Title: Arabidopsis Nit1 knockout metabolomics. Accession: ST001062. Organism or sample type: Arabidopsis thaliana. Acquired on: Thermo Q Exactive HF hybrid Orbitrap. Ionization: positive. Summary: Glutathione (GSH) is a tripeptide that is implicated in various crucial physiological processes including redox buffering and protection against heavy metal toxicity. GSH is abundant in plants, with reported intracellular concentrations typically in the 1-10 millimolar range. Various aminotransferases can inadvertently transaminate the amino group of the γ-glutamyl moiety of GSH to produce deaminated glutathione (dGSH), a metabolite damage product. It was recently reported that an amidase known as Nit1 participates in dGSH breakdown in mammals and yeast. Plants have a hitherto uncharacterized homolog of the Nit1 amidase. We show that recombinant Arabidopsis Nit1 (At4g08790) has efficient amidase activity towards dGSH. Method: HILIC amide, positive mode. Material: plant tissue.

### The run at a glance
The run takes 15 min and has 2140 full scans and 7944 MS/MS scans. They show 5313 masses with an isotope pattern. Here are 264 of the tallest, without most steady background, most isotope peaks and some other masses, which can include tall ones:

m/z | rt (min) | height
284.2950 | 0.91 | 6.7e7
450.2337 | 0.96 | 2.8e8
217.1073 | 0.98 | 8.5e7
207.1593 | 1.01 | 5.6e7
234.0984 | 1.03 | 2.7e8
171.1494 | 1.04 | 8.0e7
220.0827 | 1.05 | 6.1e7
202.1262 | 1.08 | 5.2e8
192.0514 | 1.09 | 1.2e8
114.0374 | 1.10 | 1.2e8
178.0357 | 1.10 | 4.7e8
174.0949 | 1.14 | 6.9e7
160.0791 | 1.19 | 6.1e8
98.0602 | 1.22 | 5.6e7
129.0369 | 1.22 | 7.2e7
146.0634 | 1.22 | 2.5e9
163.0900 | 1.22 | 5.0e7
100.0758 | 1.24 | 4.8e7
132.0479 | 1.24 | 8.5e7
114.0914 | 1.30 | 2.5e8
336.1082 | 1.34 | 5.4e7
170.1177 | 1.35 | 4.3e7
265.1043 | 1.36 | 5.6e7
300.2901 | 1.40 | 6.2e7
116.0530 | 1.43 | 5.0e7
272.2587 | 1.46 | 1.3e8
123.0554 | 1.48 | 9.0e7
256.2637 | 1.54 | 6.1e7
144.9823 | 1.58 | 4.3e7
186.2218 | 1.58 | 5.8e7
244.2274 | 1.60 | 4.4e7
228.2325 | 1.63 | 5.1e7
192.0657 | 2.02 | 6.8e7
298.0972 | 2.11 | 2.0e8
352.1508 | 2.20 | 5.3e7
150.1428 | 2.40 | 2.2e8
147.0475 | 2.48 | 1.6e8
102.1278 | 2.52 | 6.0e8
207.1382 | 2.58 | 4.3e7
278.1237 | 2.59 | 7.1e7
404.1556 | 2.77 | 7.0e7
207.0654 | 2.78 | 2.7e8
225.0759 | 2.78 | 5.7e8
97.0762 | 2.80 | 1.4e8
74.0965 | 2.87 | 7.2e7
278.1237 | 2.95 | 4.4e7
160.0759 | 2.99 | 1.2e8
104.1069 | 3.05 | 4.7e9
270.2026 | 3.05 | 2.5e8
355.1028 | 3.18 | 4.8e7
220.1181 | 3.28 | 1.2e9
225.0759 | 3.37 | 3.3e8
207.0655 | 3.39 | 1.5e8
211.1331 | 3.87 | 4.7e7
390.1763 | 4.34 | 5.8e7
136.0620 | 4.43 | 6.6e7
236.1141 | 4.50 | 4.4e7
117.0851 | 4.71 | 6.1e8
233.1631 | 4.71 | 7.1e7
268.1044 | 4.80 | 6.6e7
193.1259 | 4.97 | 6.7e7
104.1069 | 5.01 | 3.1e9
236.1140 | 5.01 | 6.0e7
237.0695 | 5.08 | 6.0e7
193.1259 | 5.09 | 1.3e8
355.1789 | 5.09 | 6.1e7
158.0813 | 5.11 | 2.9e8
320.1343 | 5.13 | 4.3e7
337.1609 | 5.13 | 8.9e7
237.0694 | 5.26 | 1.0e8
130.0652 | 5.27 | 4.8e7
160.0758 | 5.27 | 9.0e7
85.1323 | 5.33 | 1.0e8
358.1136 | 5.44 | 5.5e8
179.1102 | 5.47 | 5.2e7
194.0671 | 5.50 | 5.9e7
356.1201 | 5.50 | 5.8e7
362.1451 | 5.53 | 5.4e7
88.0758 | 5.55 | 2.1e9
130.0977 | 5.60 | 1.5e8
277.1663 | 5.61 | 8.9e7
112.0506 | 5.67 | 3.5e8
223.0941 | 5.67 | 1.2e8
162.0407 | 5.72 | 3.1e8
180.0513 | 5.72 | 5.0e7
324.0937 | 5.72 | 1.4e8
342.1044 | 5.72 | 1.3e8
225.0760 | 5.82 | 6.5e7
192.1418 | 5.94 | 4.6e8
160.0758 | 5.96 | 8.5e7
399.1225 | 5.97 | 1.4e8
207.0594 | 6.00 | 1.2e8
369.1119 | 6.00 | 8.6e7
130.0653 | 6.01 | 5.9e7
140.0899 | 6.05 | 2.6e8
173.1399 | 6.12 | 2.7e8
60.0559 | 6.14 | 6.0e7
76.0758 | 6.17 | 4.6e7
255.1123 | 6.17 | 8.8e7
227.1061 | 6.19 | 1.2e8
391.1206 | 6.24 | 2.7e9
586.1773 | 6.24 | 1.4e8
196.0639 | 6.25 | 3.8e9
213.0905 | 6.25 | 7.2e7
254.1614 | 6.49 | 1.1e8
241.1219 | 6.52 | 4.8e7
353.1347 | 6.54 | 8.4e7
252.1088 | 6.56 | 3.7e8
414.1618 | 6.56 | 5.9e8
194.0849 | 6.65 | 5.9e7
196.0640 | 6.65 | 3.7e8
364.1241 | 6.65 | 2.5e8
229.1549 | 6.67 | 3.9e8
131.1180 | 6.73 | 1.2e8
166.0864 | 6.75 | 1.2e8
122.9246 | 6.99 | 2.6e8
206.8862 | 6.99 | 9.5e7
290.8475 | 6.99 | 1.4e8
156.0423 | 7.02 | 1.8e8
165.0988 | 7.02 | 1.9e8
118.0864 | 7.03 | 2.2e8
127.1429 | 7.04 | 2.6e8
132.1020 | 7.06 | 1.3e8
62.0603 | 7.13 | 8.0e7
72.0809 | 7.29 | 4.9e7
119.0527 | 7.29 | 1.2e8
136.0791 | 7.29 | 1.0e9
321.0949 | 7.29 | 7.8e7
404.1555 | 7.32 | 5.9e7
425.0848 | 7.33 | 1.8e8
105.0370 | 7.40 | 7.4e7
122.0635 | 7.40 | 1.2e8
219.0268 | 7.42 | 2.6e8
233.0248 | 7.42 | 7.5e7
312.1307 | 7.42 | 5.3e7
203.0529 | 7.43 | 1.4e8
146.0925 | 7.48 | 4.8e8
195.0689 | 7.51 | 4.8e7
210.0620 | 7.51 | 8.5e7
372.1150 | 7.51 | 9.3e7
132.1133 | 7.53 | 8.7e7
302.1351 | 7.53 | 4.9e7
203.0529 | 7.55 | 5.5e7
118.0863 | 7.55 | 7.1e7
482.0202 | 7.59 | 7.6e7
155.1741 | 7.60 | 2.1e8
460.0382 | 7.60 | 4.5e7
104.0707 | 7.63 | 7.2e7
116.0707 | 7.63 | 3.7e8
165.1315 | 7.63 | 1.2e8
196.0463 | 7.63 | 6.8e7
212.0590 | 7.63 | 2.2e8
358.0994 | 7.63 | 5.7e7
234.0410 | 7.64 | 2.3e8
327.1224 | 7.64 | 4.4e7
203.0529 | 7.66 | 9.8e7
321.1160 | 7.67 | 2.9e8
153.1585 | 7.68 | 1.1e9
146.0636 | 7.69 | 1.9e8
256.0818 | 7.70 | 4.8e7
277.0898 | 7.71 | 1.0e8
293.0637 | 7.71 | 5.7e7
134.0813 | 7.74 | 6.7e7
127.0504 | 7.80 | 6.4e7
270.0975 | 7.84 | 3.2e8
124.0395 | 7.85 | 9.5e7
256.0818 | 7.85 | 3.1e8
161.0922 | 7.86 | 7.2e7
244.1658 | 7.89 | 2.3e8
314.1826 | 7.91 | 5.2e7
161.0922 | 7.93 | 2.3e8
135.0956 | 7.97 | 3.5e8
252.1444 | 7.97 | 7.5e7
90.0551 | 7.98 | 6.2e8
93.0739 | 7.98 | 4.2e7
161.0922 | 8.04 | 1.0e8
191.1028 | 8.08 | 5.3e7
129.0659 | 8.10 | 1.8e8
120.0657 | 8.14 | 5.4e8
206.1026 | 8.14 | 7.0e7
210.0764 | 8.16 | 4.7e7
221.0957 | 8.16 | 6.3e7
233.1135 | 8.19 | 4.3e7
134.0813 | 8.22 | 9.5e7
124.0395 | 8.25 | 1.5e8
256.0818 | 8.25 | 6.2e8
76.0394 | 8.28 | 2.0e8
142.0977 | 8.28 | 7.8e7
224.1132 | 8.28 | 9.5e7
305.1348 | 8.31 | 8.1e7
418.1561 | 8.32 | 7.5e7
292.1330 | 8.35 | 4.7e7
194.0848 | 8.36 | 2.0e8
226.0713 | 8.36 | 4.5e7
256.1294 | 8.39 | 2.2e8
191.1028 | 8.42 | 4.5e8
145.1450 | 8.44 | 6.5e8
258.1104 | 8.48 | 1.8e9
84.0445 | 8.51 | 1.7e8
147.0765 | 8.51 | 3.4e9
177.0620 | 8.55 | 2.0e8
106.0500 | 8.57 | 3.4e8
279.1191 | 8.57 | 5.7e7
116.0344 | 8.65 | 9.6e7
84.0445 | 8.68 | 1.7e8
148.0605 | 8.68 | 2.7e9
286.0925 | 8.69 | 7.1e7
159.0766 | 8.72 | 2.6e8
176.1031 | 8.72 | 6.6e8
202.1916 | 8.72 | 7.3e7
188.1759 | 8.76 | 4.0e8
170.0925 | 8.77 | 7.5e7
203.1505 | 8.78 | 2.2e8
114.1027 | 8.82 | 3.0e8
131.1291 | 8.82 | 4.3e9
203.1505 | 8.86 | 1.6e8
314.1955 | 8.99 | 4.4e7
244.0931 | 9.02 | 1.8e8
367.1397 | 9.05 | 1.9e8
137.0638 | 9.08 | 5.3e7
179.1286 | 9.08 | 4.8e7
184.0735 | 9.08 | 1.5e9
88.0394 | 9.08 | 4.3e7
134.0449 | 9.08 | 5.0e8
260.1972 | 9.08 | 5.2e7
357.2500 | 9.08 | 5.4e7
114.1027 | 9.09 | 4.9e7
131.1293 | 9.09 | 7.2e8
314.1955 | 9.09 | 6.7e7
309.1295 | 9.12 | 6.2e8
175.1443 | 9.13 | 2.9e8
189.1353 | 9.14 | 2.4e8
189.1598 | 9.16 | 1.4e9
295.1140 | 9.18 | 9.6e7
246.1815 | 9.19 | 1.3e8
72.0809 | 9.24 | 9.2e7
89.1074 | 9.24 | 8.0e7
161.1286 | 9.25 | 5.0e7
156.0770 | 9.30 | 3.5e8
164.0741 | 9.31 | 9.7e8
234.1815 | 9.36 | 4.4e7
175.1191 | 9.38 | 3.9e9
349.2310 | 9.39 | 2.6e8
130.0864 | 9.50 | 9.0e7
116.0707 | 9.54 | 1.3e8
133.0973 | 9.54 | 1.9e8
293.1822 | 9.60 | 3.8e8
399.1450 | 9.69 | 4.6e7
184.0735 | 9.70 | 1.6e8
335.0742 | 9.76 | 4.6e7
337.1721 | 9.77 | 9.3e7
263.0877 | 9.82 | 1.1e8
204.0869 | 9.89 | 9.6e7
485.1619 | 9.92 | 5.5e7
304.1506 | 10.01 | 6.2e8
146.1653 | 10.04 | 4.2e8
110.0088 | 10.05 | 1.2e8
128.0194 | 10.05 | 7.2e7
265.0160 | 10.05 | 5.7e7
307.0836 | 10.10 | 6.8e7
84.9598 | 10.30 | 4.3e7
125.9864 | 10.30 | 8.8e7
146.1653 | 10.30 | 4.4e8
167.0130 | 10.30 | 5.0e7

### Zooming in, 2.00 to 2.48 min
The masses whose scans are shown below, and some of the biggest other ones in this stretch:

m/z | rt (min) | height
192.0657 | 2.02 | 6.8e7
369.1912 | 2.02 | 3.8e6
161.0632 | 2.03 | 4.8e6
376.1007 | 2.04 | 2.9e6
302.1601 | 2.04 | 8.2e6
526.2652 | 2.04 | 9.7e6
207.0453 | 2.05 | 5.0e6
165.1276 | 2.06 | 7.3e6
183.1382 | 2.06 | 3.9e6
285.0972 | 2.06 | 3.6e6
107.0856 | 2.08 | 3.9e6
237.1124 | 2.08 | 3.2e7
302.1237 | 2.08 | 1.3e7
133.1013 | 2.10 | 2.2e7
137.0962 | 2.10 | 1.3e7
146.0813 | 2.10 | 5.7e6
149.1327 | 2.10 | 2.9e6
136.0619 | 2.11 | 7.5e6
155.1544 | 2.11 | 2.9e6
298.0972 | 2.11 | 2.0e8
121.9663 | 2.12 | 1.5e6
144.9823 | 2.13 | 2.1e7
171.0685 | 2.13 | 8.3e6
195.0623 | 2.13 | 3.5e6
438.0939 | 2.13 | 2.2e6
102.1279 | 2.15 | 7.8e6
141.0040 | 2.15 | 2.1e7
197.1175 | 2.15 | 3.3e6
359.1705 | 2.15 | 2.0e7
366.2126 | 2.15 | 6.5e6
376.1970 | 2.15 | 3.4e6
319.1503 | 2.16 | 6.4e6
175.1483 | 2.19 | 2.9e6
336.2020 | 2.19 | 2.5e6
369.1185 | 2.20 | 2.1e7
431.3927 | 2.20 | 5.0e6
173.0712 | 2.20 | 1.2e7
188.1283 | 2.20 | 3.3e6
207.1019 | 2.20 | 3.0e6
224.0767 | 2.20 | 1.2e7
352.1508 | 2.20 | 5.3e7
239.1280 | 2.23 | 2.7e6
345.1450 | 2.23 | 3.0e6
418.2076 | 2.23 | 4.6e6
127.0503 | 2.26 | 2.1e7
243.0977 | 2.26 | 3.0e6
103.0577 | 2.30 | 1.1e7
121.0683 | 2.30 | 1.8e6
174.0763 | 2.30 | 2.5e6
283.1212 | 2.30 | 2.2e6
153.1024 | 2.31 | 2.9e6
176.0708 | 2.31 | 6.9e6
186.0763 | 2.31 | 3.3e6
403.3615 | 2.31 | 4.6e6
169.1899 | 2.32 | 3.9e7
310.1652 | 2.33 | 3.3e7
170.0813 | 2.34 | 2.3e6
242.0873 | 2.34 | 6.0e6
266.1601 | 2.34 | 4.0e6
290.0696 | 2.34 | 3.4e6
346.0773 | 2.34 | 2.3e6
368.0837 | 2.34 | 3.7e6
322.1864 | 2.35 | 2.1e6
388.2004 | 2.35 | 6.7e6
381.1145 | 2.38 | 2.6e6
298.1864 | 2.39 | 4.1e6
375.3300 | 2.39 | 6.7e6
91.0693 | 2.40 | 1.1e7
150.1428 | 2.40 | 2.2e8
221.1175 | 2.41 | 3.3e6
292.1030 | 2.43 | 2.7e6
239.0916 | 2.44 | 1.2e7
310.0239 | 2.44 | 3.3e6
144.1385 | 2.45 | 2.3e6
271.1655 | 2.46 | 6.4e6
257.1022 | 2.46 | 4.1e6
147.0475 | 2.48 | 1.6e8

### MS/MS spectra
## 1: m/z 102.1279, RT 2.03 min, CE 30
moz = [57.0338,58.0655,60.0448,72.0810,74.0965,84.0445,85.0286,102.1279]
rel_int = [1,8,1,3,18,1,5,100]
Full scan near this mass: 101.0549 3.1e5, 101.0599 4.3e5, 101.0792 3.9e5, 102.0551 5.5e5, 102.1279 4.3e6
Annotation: Tentatively Triethylamine, CCN(CC)CC (C6H15N, [M+H]+).
Possible structures for C6H15N [M+H]+ (probability):
0.69 Triethylamine, CCN(CC)CC
0.05 hexylamine, CCCCCCN
0.26 not listed
Assigned peaks:
102.1279 = precursor
74.0965 = C4H12N+ (loss of C2H4)
72.0810 = C4H10N+ (loss of C2H6)
58.0655 = C3H8N+ (loss of C3H8)

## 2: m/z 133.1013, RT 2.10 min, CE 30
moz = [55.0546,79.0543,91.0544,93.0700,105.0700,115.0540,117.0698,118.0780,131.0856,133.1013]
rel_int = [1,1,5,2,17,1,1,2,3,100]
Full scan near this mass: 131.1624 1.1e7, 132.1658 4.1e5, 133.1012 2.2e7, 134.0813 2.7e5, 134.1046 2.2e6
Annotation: The ion is C10H13+.
Assigned peaks:
133.1013 = precursor
118.0780 = C9H10+•
117.0698 = C9H9+ (loss of CH4)
105.0700 = C8H9+ (loss of C2H4)
93.0700 = C7H9+ (loss of C3H4)
91.0544 = C7H7+ (loss of C3H6)
79.0543 = C6H7+ (loss of C4H6)

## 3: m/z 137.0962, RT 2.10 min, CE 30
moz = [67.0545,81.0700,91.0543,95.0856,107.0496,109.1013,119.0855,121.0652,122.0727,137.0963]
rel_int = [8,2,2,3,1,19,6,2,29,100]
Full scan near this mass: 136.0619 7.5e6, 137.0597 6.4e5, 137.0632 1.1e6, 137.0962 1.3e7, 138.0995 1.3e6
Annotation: The ion is C9H13O+.
Assigned peaks:
137.0963 = precursor
122.0727 = C8H10O+•
121.0652 = C8H9O+ (loss of CH4)
119.0855 = C9H11+ (loss of H2O)
109.1013 = C8H13+ (loss of CO)
95.0856 = C7H11+ (loss of C2H2O)
91.0543 = C7H7+ (loss of C2H6O)
81.0700 = C6H9+ (loss of C3H4O)
67.0545 = C5H7+ (loss of C4H6O)

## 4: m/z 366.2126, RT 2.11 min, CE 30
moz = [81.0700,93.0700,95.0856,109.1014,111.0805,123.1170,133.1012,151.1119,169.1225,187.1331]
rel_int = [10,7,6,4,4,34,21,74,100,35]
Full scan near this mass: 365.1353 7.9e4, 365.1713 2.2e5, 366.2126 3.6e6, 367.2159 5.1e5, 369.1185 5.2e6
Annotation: Ion C16H32NO8+, likely [M+NH4]+ of C16H28O8; structure open.
Assigned peaks:
187.1331 = C10H19O3+
169.1225 = C10H17O2+
151.1119 = C10H15O+
133.1012 = C10H13+
123.1170 = C9H15+
111.0805 = C7H11O+
95.0856 = C7H11+
93.0700 = C7H9+
81.0700 = C6H9+

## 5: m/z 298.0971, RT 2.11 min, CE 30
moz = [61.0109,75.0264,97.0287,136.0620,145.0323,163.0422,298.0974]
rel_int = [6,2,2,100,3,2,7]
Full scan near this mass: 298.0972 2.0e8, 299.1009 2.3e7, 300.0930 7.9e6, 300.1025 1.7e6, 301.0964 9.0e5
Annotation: [M+H]+, C11H15N5O3S, n1cnc(N)c2ncn(C3OC(CSC)C(O)C3O)c12, 5'-methylthioadenosine [level 2].
Assigned peaks:
298.0974 = precursor
163.0422 = C6H11O3S+ from *C1OC(CSC)C(O)C1O
145.0323 = C6H9O2S+
136.0620 = C5H6N5+ protonated adenine
97.0287 = C5H5O2+
75.0264 = C3H7S+
61.0109 = C2H5S+

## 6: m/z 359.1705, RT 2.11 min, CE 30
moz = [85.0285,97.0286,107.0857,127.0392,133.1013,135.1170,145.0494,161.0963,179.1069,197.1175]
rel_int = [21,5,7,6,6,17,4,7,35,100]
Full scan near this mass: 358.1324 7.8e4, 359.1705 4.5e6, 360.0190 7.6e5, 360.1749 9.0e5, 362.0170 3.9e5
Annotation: Tentatively CC1(C)CC(OC2OC(CO)C(O)C(O)C2O)CC2(C)OC(=O)C=C12 or a related isomer (C17H26O8, [M+H]+).
Assigned peaks:
197.1175 = C11H17O3+
179.1069 = C11H15O2+
161.0963 = C11H13O+
135.1170 = C10H15+
133.1013 = C10H13+
127.0392 = C6H7O3+
107.0857 = C8H11+
97.0286 = C5H5O2+
85.0285 = C4H5O2+

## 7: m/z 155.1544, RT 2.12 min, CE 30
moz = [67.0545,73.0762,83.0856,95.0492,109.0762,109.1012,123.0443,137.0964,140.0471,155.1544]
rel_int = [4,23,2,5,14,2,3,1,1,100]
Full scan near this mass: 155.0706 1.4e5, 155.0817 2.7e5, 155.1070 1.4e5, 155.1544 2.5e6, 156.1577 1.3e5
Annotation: Ion C9H19N2+, likely [M+H]+ of C9H18N2; structure open.
Possible structures for C9H18N2 [M+H]+ (probability):
0.07 N'-cyclohexyl-N,N-dimethylmethanimidamide, CN(C)C=NC1CCCCC1
0.05 N'-cyclohexylpropanimidamide, CCC(N)=NC1CCCCC1
0.88 not listed
Assigned peaks:
155.1544 = precursor
109.1012 = C8H13+ (loss of CH6N2)
83.0856 = C6H11+ (loss of C3H8N2)
73.0762 = C3H9N2+ (loss of C6H10)
67.0545 = C5H7+ (loss of C4H12N2)

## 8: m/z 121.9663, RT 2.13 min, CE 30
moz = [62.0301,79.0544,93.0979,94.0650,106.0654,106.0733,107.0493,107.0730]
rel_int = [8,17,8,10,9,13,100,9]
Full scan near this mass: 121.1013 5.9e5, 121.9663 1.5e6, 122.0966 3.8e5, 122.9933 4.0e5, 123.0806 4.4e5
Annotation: Unassigned.

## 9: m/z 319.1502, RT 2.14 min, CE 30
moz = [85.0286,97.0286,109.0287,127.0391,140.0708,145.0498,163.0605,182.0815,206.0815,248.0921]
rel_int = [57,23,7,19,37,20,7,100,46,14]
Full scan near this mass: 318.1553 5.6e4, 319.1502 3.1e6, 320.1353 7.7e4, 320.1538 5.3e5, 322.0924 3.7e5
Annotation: Ion C13H23N2O7+, likely [M+NH4]+ of C13H19NO7; structure open.
Possible structures for C13H19NO7 [M+NH4]+ (probability):
0.41 CCC1=C(C)C(=O)N(C2OC(CO)C(O)C(O)C2O)C1=O
0.59 not listed
Assigned peaks:
248.0921 = C13H14NO4+
206.0815 = C11H12NO3+
182.0815 = C9H12NO3+
163.0605 = C6H11O5+
145.0498 = C6H9O4+
140.0708 = C7H10NO2+
127.0391 = C6H7O3+
109.0287 = C6H5O2+
97.0286 = C5H5O2+
85.0286 = C4H5O2+

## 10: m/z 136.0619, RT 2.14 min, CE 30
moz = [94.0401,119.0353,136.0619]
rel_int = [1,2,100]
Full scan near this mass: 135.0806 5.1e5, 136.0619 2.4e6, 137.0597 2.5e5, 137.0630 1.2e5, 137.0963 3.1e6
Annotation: Elutes with scan 5, which has this ion among its fragments, so it may be a piece formed before the scan. Going by this scan only: The ion is C5H6N5+.
Assigned peaks:
136.0619 = precursor
119.0353 = C5H3N4+ (loss of NH3)
94.0401 = C4H4N3+ (loss of CH2N2)

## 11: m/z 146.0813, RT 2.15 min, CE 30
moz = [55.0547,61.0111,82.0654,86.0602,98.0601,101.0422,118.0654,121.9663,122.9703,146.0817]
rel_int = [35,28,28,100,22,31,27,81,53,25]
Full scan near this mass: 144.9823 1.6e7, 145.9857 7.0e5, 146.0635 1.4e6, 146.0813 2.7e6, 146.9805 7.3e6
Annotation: Ion C6H12NO3+, likely [M+H]+ of C6H11NO3; structure open.

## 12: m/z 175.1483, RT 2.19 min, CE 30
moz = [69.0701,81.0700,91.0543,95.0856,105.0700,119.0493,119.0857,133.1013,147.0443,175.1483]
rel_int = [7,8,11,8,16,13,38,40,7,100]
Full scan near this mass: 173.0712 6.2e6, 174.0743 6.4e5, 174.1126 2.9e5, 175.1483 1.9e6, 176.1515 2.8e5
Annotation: The ion is C13H19+.
Possible structures for C13H20O [M+H-H2O]+ (probability):
0.12 2,5,5-trimethyl-1,3,6,7-tetrahydronaphthalen-2-ol, CC1(O)CC=C2C(=CCCC2(C)C)C1
0.03 CC1=CC2=CC(O)CC(C)(C)C2CC1 (in silico)
0.85 not listed
Assigned peaks:
175.1483 = precursor
133.1013 = C10H13+ (loss of C3H6)
119.0857 = C9H11+ (loss of C4H8)
105.0700 = C8H9+ (loss of C5H10)
95.0856 = C7H11+ (loss of C6H8)
91.0543 = C7H7+ (loss of C6H12)
81.0700 = C6H9+ (loss of C7H10)
69.0701 = C5H9+

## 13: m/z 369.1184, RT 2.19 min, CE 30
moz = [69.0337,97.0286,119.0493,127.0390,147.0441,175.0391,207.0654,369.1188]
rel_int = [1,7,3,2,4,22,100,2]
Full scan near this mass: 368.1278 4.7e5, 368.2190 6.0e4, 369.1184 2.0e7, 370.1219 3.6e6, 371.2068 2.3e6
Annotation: The ion is C17H21O9+.
Assigned peaks:
369.1188 = precursor
207.0654 = C11H11O4+
175.0391 = C10H7O3+
97.0286 = C5H5O2+

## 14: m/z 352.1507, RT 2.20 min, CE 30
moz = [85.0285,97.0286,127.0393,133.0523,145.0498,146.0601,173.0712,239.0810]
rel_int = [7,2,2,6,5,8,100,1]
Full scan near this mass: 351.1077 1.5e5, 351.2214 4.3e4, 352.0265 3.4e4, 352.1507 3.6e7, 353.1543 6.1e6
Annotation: Ion C16H22N3O6+, likely [M+NH4]+ of C16H18N2O6; structure open.
Possible structures for C16H18N2O6 [M+NH4]+ (probability):
0.23 Cappariloside A, N#CCc1c[nH]c2cccc(OC3OC(CO)C(O)C(O)C3O)c12
0.08 N#CCc1c[nH]c2cc(OC3OC(CO)C(O)C(O)C3O)ccc12
0.69 not listed
Assigned peaks:
173.0712 = C10H9N2O+
146.0601 = C9H8NO+
145.0498 = C6H9O4+
85.0285 = C4H5O2+

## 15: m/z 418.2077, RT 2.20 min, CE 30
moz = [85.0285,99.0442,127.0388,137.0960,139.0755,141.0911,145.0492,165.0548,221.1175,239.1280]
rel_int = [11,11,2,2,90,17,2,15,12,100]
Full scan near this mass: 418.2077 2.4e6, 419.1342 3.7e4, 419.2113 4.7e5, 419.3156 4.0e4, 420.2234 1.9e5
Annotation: Ion C19H32NO9+, likely [M+NH4]+ of C19H28O9; structure open.
Possible structures for C19H28O9 [M+NH4]+ (probability):
0.06 Hexose +, CC1=CC(=O)CC(C)(C)C1(O)C=CC(=O)COC1OC(CO)C(O)C(O)C1O
0.04 CC(=O)C=CC12OC1(C)C(=O)C(OC1OC(CO)C(O)C(O)C1O)CC2(C)C
0.90 not listed
Assigned peaks:
239.1280 = C13H19O4+
221.1175 = C13H17O3+
165.0548 = C9H9O3+
141.0911 = C8H13O2+
139.0755 = C8H11O2+
99.0442 = C5H7O2+
85.0285 = C4H5O2+

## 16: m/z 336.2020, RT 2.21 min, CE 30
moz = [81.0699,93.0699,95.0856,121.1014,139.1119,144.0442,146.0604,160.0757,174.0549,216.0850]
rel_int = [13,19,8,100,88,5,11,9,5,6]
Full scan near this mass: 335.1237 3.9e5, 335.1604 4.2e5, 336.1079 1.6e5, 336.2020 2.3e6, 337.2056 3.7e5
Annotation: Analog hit: 2-(hydroxymethyl)-6-(6-hydroxy-6-methyl-3-propan-2-ylcyclohex-3-en-1-yl)oxyoxane-3,4,5-triol | CC(C)C1=CCC(C)(O)C(OC2OC(CO)C(O)C(O)C2O)C1 | [M+NH4]+ | delta -14.0157 | -CH2. That gives C15H26O7 ([M+NH4]+). Treat the relationship as a lead only.
Assigned peaks:
139.1119 = C9H15O+
121.1014 = C9H13+
95.0856 = C7H11+
93.0699 = C7H9+
81.0699 = C6H9+

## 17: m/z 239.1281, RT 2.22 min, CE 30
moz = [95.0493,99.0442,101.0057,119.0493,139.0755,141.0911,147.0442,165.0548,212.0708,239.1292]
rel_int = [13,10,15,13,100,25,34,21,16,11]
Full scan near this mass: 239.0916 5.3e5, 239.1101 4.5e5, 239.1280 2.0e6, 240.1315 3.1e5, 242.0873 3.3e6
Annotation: Elutes with scan 15, which has this ion among its fragments, so it may be a piece formed before the scan. From this scan alone: The ion is C13H19O4+.
Assigned peaks:
239.1292 = precursor
165.0548 = C9H9O3+ (loss of C4H10O)
141.0911 = C8H13O2+ (loss of C5H6O2)
139.0755 = C8H11O2+
119.0493 = C8H7O+
99.0442 = C5H7O2+
95.0493 = C6H7O+

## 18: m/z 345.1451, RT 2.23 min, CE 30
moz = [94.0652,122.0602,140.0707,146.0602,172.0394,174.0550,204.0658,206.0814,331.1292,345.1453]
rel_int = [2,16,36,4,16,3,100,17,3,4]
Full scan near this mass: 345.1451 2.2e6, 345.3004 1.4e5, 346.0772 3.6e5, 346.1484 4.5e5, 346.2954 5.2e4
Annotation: Ranked ion formulas (unconfirmed): C18H21N2O5+, score 0.80. If right, neutral C18H20N2O5, [M+H]+. If C18H21N2O5+: fragment formulas: 206.0814 C11H12NO3+, 204.0658 C11H10NO3+, 172.0394 C10H6NO2+, 140.0707 C7H10NO2+, 122.0602 C7H8NO+.

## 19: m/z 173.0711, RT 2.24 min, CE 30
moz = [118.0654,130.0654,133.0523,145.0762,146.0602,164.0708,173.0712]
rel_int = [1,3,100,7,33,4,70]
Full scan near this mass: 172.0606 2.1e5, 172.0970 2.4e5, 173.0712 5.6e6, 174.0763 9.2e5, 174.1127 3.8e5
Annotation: Comes out with scan 14, which has this ion among its fragments, so it may be a piece broken off in the ion source. Without that clue: The ion is C10H9N2O+.
Assigned peaks:
173.0712 = precursor
146.0602 = C9H8NO+ (loss of HCN)
145.0762 = C9H9N2+ (loss of CO)
133.0523 = C8H7NO+•

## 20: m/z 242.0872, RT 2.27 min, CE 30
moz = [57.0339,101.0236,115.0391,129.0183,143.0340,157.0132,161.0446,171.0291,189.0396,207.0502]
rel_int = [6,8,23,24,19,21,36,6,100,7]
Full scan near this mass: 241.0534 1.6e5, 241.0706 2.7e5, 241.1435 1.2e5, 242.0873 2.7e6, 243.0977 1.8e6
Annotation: Ion C7H16NO8+, likely [M+NH4]+ of C7H12O8; structure open.
Possible structures for C7H12O8 [M+NH4]+ (probability):
0.07 2,3,5-trihydroxy-4-methoxyhexanedioic acid, COC(C(O)C(=O)O)C(O)C(O)C(=O)O
0.04 3,4,5,6-tetrahydroxy-4-methoxyoxane-2-carboxylic acid, COC1(O)C(O)C(O)OC(C(=O)O)C1O
0.04 3,4,5,6-tetrahydroxy-3-methoxyoxane-2-carboxylic acid, COC1(O)C(C(=O)O)OC(O)C(O)C1O
0.03 2,3,4-trihydroxy-5-methoxyhexanedioic acid, COC(C(=O)O)C(O)C(O)C(O)C(=O)O (in silico)
0.82 not listed
Assigned peaks:
207.0502 = C7H11O7+ (loss of H2O + NH3)
189.0396 = C7H9O6+ (loss of 2 H2O + NH3)
171.0291 = C7H7O5+
161.0446 = C6H9O5+
157.0132 = C6H5O5+
143.0340 = C6H7O4+
129.0183 = C5H5O4+
115.0391 = C5H7O3+
101.0236 = C4H5O3+
57.0339 = C3H5O+

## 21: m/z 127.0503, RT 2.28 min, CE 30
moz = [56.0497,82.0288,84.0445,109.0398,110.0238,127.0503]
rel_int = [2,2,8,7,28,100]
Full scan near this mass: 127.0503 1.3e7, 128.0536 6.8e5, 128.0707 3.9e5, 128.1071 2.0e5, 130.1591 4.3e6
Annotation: Ion C5H7N2O2+, likely [M+H]+ of C5H6N2O2; structure open. Class: Diazines.
Possible structures for C5H6N2O2 [M+H]+ (probability):
0.32 Thymine, Cc1cnc(O)nc1O
0.07 6-methyl-1H-pyrimidine-2,4-dione, Cc1cc(=O)[nH]c(=O)[nH]1
0.61 not listed
Assigned peaks:
127.0503 = precursor
110.0238 = C5H4NO2+ (loss of NH3)
109.0398 = C5H5N2O+ (loss of H2O)
84.0445 = C4H6NO+ (loss of HNCO)
82.0288 = C4H4NO+ (loss of CH3NO)
56.0497 = C3H6N+ (loss of C2HNO2)

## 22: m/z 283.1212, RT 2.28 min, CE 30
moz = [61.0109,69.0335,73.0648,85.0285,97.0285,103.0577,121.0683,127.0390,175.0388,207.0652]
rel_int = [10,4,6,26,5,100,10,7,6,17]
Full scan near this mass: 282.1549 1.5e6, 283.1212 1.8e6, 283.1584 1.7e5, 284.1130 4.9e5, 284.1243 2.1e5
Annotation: Ion C11H23O6S+, likely [M+H]+ of C11H22O6S; structure open.
Possible structures for C11H22O6S [M+H]+ (probability):
0.12 CSCCCCOC1OC(CO)C(O)C(O)C1O (in silico)
0.88 not listed
Assigned peaks:
127.0390 = C6H7O3+
121.0683 = C5H13OS+
103.0577 = C5H11S+
97.0285 = C5H5O2+
85.0285 = C4H5O2+
73.0648 = C4H9O+
61.0109 = C2H5S+

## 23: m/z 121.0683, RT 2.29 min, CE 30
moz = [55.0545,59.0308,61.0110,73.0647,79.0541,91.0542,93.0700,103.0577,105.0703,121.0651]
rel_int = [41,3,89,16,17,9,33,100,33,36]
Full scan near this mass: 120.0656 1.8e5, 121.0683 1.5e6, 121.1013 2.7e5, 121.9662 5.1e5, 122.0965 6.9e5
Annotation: Ion C5H13OS+, likely [M+H]+ of C5H12OS; structure open.
Possible structures for C5H12OS [M+H]+ (probability):
0.45 4-methylsulanylbutan-2-ol, CSCCC(C)O
0.55 not listed
Assigned peaks:
103.0577 = C5H11S+ (loss of H2O)
73.0647 = C4H9O+ (loss of CH4S)
61.0110 = C2H5S+ (loss of C3H8O)
55.0545 = C4H7+

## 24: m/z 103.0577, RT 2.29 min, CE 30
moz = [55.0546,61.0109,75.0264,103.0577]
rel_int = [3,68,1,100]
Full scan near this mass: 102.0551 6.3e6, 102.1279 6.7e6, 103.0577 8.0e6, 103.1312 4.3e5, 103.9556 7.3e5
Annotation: The ion is C5H11S+.
Possible structures for C5H12OS [M+H-H2O]+ (probability):
0.21 4-methylsulanylbutan-2-ol, CSCCC(C)O
0.07 4-(Methylthio)butanol, CSCCCCO
0.72 not listed
Assigned peaks:
103.0577 = precursor
61.0109 = C2H5S+ (loss of C3H6)
55.0546 = C4H7+ (loss of CH4S)

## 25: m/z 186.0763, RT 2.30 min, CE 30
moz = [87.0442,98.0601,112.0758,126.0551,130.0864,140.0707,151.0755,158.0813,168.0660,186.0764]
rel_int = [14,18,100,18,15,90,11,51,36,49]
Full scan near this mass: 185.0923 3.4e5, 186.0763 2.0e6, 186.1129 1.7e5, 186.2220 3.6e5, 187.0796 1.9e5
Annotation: The ion is C8H12NO4+.
Assigned peaks:
186.0764 = precursor
168.0660 = C8H10NO3+ (loss of H2O)
158.0813 = C7H12NO3+ (loss of CO)
140.0707 = C7H10NO2+ (loss of CH2O2)
130.0864 = C6H12NO2+ (loss of C2O2)
126.0551 = C6H8NO2+ (loss of C2H4O2)
112.0758 = C6H10NO+ (loss of C2H2O3)
98.0601 = C5H8NO+ (loss of C3H4O3)
87.0442 = C4H7O2+ (loss of C4H5NO2)

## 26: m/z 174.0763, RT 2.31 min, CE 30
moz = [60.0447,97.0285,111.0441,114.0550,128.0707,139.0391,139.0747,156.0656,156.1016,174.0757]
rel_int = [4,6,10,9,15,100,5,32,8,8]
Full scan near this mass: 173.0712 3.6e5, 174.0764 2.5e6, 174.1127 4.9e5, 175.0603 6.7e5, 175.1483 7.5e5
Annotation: The ion is C7H12NO4+.
Assigned peaks:
174.0757 = precursor
156.0656 = C7H10NO3+ (loss of H2O)
139.0391 = C7H7O3+ (loss of H2O + NH3)
128.0707 = C6H10NO2+ (loss of CH2O2)
114.0550 = C5H8NO2+ (loss of C2H4O2)
111.0441 = C6H7O2+ (loss of CH5NO2)
97.0285 = C5H5O2+ (loss of C2H7NO2)
60.0447 = C2H6NO+

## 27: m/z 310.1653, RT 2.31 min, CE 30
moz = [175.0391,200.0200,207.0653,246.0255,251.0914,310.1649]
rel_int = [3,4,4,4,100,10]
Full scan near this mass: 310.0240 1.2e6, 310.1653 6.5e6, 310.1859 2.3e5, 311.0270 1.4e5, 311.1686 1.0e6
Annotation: [M]+ of C16H24NO5: Sinapine, COc1cc(C=CC(=O)OCC[N+](C)(C)C)cc(OC)c1O. Class: Cinnamic acids and derivatives.
Possible structures for C16H24NO5 [M]+ (probability):
0.94 Sinapine, COc1cc(C=CC(=O)OCC[N+](C)(C)C)cc(OC)c1O
0.06 not listed
Assigned peaks:
310.1649 = precursor
251.0914 = C13H15O5+ from *CCOC(=O)C=Cc1cc(OC)c(O)c(OC)c1
207.0653 = C11H11O4+ from *C(=O)C=Cc1cc(OC)c(O)c(OC)c1

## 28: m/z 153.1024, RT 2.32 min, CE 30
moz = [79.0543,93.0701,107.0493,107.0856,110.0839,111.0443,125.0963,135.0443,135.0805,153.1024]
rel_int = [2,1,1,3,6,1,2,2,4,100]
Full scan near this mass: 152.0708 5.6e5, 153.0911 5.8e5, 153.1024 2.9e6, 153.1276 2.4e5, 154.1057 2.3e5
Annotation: Tentative composition C8H13N2O+.
Assigned peaks:
153.1024 = precursor
107.0493 = C7H7O+ (loss of CH6N2)
93.0701 = C7H9+ (loss of CH4N2O)
79.0543 = C6H7+ (loss of C2H6N2O)

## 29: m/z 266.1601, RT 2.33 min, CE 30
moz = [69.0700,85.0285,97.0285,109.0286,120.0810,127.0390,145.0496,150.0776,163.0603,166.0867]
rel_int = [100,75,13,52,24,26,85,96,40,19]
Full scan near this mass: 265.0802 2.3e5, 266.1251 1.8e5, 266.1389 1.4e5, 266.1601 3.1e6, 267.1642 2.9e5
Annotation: The ion is C11H24NO6+.
Assigned peaks:
166.0867 = C9H12NO2+
163.0603 = C6H11O5+
145.0496 = C6H9O4+
127.0390 = C6H7O3+
109.0286 = C6H5O2+
97.0285 = C5H5O2+
85.0285 = C4H5O2+
69.0700 = C5H9+

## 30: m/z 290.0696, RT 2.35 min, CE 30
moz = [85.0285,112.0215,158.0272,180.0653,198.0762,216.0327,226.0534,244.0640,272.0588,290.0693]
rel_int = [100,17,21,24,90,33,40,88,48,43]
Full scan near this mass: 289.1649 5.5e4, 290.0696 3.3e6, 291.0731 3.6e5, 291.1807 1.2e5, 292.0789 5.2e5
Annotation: Ion C11H16NO6S+, likely [M+H]+ of C11H15NO6S; structure open.
Assigned peaks:
290.0693 = precursor
272.0588 = C11H14NO5S+ (loss of H2O)
244.0640 = C10H14NO4S+ (loss of CH2O2)
226.0534 = C10H12NO3S+ (loss of CH2O2 + H2O)
216.0327 = C8H10NO4S+ (loss of C3H6O2)
198.0762 = C9H12NO4+ (loss of C2H4O2S)
180.0653 = C9H10NO3+
158.0272 = C6H8NO2S+
112.0215 = C5H6NS+
85.0285 = C4H5O2+

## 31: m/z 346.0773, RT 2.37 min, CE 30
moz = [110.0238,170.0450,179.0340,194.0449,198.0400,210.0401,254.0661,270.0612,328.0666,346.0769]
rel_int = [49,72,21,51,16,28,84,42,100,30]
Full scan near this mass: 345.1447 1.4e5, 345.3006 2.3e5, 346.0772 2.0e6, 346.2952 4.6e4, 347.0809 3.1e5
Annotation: The ion is C13H16NO10+.
Assigned peaks:
346.0769 = precursor
328.0666 = C13H14NO9+ (loss of H2O)
270.0612 = C11H12NO7+ (loss of C2H4O3)
254.0661 = C11H12NO6+ (loss of C2H4O4)
210.0401 = C9H8NO5+
198.0400 = C8H8NO5+
194.0449 = C9H8NO4+
179.0340 = C9H7O4+
170.0450 = C7H8NO4+
110.0238 = C5H4NO2+

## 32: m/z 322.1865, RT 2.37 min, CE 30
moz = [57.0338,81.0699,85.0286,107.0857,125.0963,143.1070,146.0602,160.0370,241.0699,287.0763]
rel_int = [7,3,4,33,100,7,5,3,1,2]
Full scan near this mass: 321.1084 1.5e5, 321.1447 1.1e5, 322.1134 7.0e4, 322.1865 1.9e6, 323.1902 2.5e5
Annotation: The ion is C14H28NO7+.
Assigned peaks:
143.1070 = C8H15O2+
125.0963 = C8H13O+
107.0857 = C8H11+
85.0286 = C4H5O2+
57.0338 = C3H5O+

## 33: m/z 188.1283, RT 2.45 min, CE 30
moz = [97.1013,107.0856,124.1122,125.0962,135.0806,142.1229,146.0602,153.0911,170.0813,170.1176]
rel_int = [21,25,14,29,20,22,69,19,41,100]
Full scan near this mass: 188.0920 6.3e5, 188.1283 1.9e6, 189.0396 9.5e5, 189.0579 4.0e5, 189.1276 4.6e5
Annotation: Ion C9H18NO3+, likely [M+H]+ of C9H17NO3; structure open.
Assigned peaks:
170.1176 = C9H16NO2+ (loss of H2O)
153.0911 = C9H13O2+ (loss of H2O + NH3)
142.1229 = C8H16NO+ (loss of CH2O2)
135.0806 = C9H11O+ (loss of 2 H2O + NH3)
125.0962 = C8H13O+ (loss of CH5NO2)
124.1122 = C8H14N+ (loss of CH2O2 + H2O)
107.0856 = C8H11+
97.1013 = C7H13+ (loss of C2H5NO3)

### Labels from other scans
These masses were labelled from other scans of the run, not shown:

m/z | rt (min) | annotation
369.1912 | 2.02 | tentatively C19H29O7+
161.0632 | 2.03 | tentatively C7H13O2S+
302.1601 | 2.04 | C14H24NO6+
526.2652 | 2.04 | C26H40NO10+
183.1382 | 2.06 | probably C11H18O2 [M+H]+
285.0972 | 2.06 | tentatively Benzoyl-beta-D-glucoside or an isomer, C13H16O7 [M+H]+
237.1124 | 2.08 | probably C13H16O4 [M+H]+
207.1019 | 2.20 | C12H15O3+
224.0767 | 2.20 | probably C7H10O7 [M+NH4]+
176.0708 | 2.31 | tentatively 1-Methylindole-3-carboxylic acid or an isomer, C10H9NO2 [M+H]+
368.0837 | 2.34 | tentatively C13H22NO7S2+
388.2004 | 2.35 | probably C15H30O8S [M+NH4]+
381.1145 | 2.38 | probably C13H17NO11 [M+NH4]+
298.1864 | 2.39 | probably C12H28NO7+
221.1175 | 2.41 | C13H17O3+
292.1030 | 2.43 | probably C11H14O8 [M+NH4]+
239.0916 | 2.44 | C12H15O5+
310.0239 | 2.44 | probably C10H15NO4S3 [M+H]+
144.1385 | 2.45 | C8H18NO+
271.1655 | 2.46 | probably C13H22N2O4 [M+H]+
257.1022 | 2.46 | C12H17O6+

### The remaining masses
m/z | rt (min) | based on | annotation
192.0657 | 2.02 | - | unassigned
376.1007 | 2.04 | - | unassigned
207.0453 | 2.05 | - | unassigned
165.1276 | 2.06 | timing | probably [M+H-H2O]+ of the molecule that gives 183.1382 (C11H18O2)
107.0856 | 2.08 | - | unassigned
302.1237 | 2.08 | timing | probably [M+NH4]+ of the molecule that gives 285.0972 (tentatively Benzoyl-beta-D-glucoside or an isomer)
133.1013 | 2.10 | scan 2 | C10H13+
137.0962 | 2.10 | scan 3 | C9H13O+
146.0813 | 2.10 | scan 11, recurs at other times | probably C6H11NO3 [M+H]+ (perhaps background, or a peak's tail)
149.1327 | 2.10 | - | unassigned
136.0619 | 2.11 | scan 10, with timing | C5H6N5+, probably an in-source fragment of the molecule that gives 298.0972 (putatively 5'-methylthioadenosine)
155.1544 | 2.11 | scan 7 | probably C9H18N2 [M+H]+
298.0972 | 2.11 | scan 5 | putatively 5'-methylthioadenosine, C11H15N5O3S [M+H]+
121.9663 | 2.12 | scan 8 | unassigned
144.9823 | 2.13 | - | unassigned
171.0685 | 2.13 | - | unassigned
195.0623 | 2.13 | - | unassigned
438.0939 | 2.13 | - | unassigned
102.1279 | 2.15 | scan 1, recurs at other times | tentatively Triethylamine, C6H15N [M+H]+, usually a lab contaminant (perhaps background, or a peak's tail)
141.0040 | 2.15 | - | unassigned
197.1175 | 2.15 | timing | probably an in-source fragment of the molecule that gives 359.1705 (C17H26O8)
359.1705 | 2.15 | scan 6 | tentatively CC1(C)CC(OC2OC(CO)C(O)C(O)C2O)CC2(C)OC(=O)C=C12 or an isomer, C17H26O8 [M+H]+
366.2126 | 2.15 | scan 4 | probably C16H28O8 [M+NH4]+
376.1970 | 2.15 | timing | probably [M+NH4]+ of the molecule that gives 359.1705 (C17H26O8)
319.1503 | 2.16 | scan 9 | probably C13H19NO7 [M+NH4]+
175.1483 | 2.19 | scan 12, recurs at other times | C13H19+ (perhaps background, or a peak's tail)
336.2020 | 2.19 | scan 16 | probably C15H26O7 [M+NH4]+
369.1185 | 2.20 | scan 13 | C17H21O9+
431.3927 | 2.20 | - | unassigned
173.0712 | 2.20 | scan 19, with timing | C10H9N2O+, probably an in-source fragment of the molecule that gives 352.1508 (C16H18N2O6)
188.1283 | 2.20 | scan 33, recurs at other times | probably C9H17NO3 [M+H]+ (perhaps background, or a peak's tail)
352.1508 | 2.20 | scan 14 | probably C16H18N2O6 [M+NH4]+
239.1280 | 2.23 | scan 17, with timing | C13H19O4+, probably an in-source fragment of the molecule that gives 418.2076 (C19H28O9)
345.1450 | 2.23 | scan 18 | unassigned
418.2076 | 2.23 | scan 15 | probably C19H28O9 [M+NH4]+
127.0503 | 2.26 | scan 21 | probably C5H6N2O2 [M+H]+
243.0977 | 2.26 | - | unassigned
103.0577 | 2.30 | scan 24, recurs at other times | C5H11S+ (perhaps background, or a peak's tail)
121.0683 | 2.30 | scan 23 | probably C5H12OS [M+H]+
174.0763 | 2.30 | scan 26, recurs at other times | C7H12NO4+ (perhaps background, or a peak's tail)
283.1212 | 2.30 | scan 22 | probably C11H22O6S [M+H]+
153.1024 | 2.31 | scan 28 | tentatively C8H13N2O+
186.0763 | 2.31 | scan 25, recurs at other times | C8H12NO4+ (perhaps background, or a peak's tail)
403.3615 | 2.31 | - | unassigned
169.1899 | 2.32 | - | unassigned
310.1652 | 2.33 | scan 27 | Sinapine, C16H24NO5 [M]+
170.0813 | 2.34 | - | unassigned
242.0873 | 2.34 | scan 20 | probably C7H12O8 [M+NH4]+
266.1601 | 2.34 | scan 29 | C11H24NO6+
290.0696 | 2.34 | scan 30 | probably C11H15NO6S [M+H]+
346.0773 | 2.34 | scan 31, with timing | probably [M+H-H2O]+ of the molecule that gives 381.1145 (C13H17NO11)
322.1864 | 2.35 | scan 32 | C14H28NO7+
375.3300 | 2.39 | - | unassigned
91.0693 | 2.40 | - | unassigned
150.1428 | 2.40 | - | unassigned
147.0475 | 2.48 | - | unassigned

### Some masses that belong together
- At 2.06 min, 2 masses probably come from one molecule, tentatively Benzoyl-beta-D-glucoside or an isomer (C13H16O7): 285.0972 [M+H]+ and 302.1237 [M+NH4]+.
- At 2.06 min, 2 masses probably come from one molecule, C11H18O2: 183.1382 [M+H]+ and 165.1276 [M+H-H2O]+.
- At 2.11 min, 2 masses probably come from one molecule, putatively 5'-methylthioadenosine (C11H15N5O3S): 298.0972 [M+H]+ and 136.0619 fragment.
- At 2.15 min, 3 masses probably come from one molecule, tentatively CC1(C)CC(OC2OC(CO)C(O)C(O)C2O)CC2(C)OC(=O)C=C12 or an isomer (C17H26O8): 359.1705 [M+H]+, 376.1970 [M+NH4]+ and 197.1175 fragment.
- At 2.20 min, 2 masses probably come from one molecule, C16H18N2O6: 352.1508 [M+NH4]+ and 173.0712 fragment.
- At 2.23 min, 2 masses probably come from one molecule, C19H28O9: 418.2076 [M+NH4]+ and 239.1280 fragment.
- At 2.38 min, 2 masses probably come from one molecule, C13H17NO11: 381.1145 [M+NH4]+ and 346.0773 [M+H-H2O]+.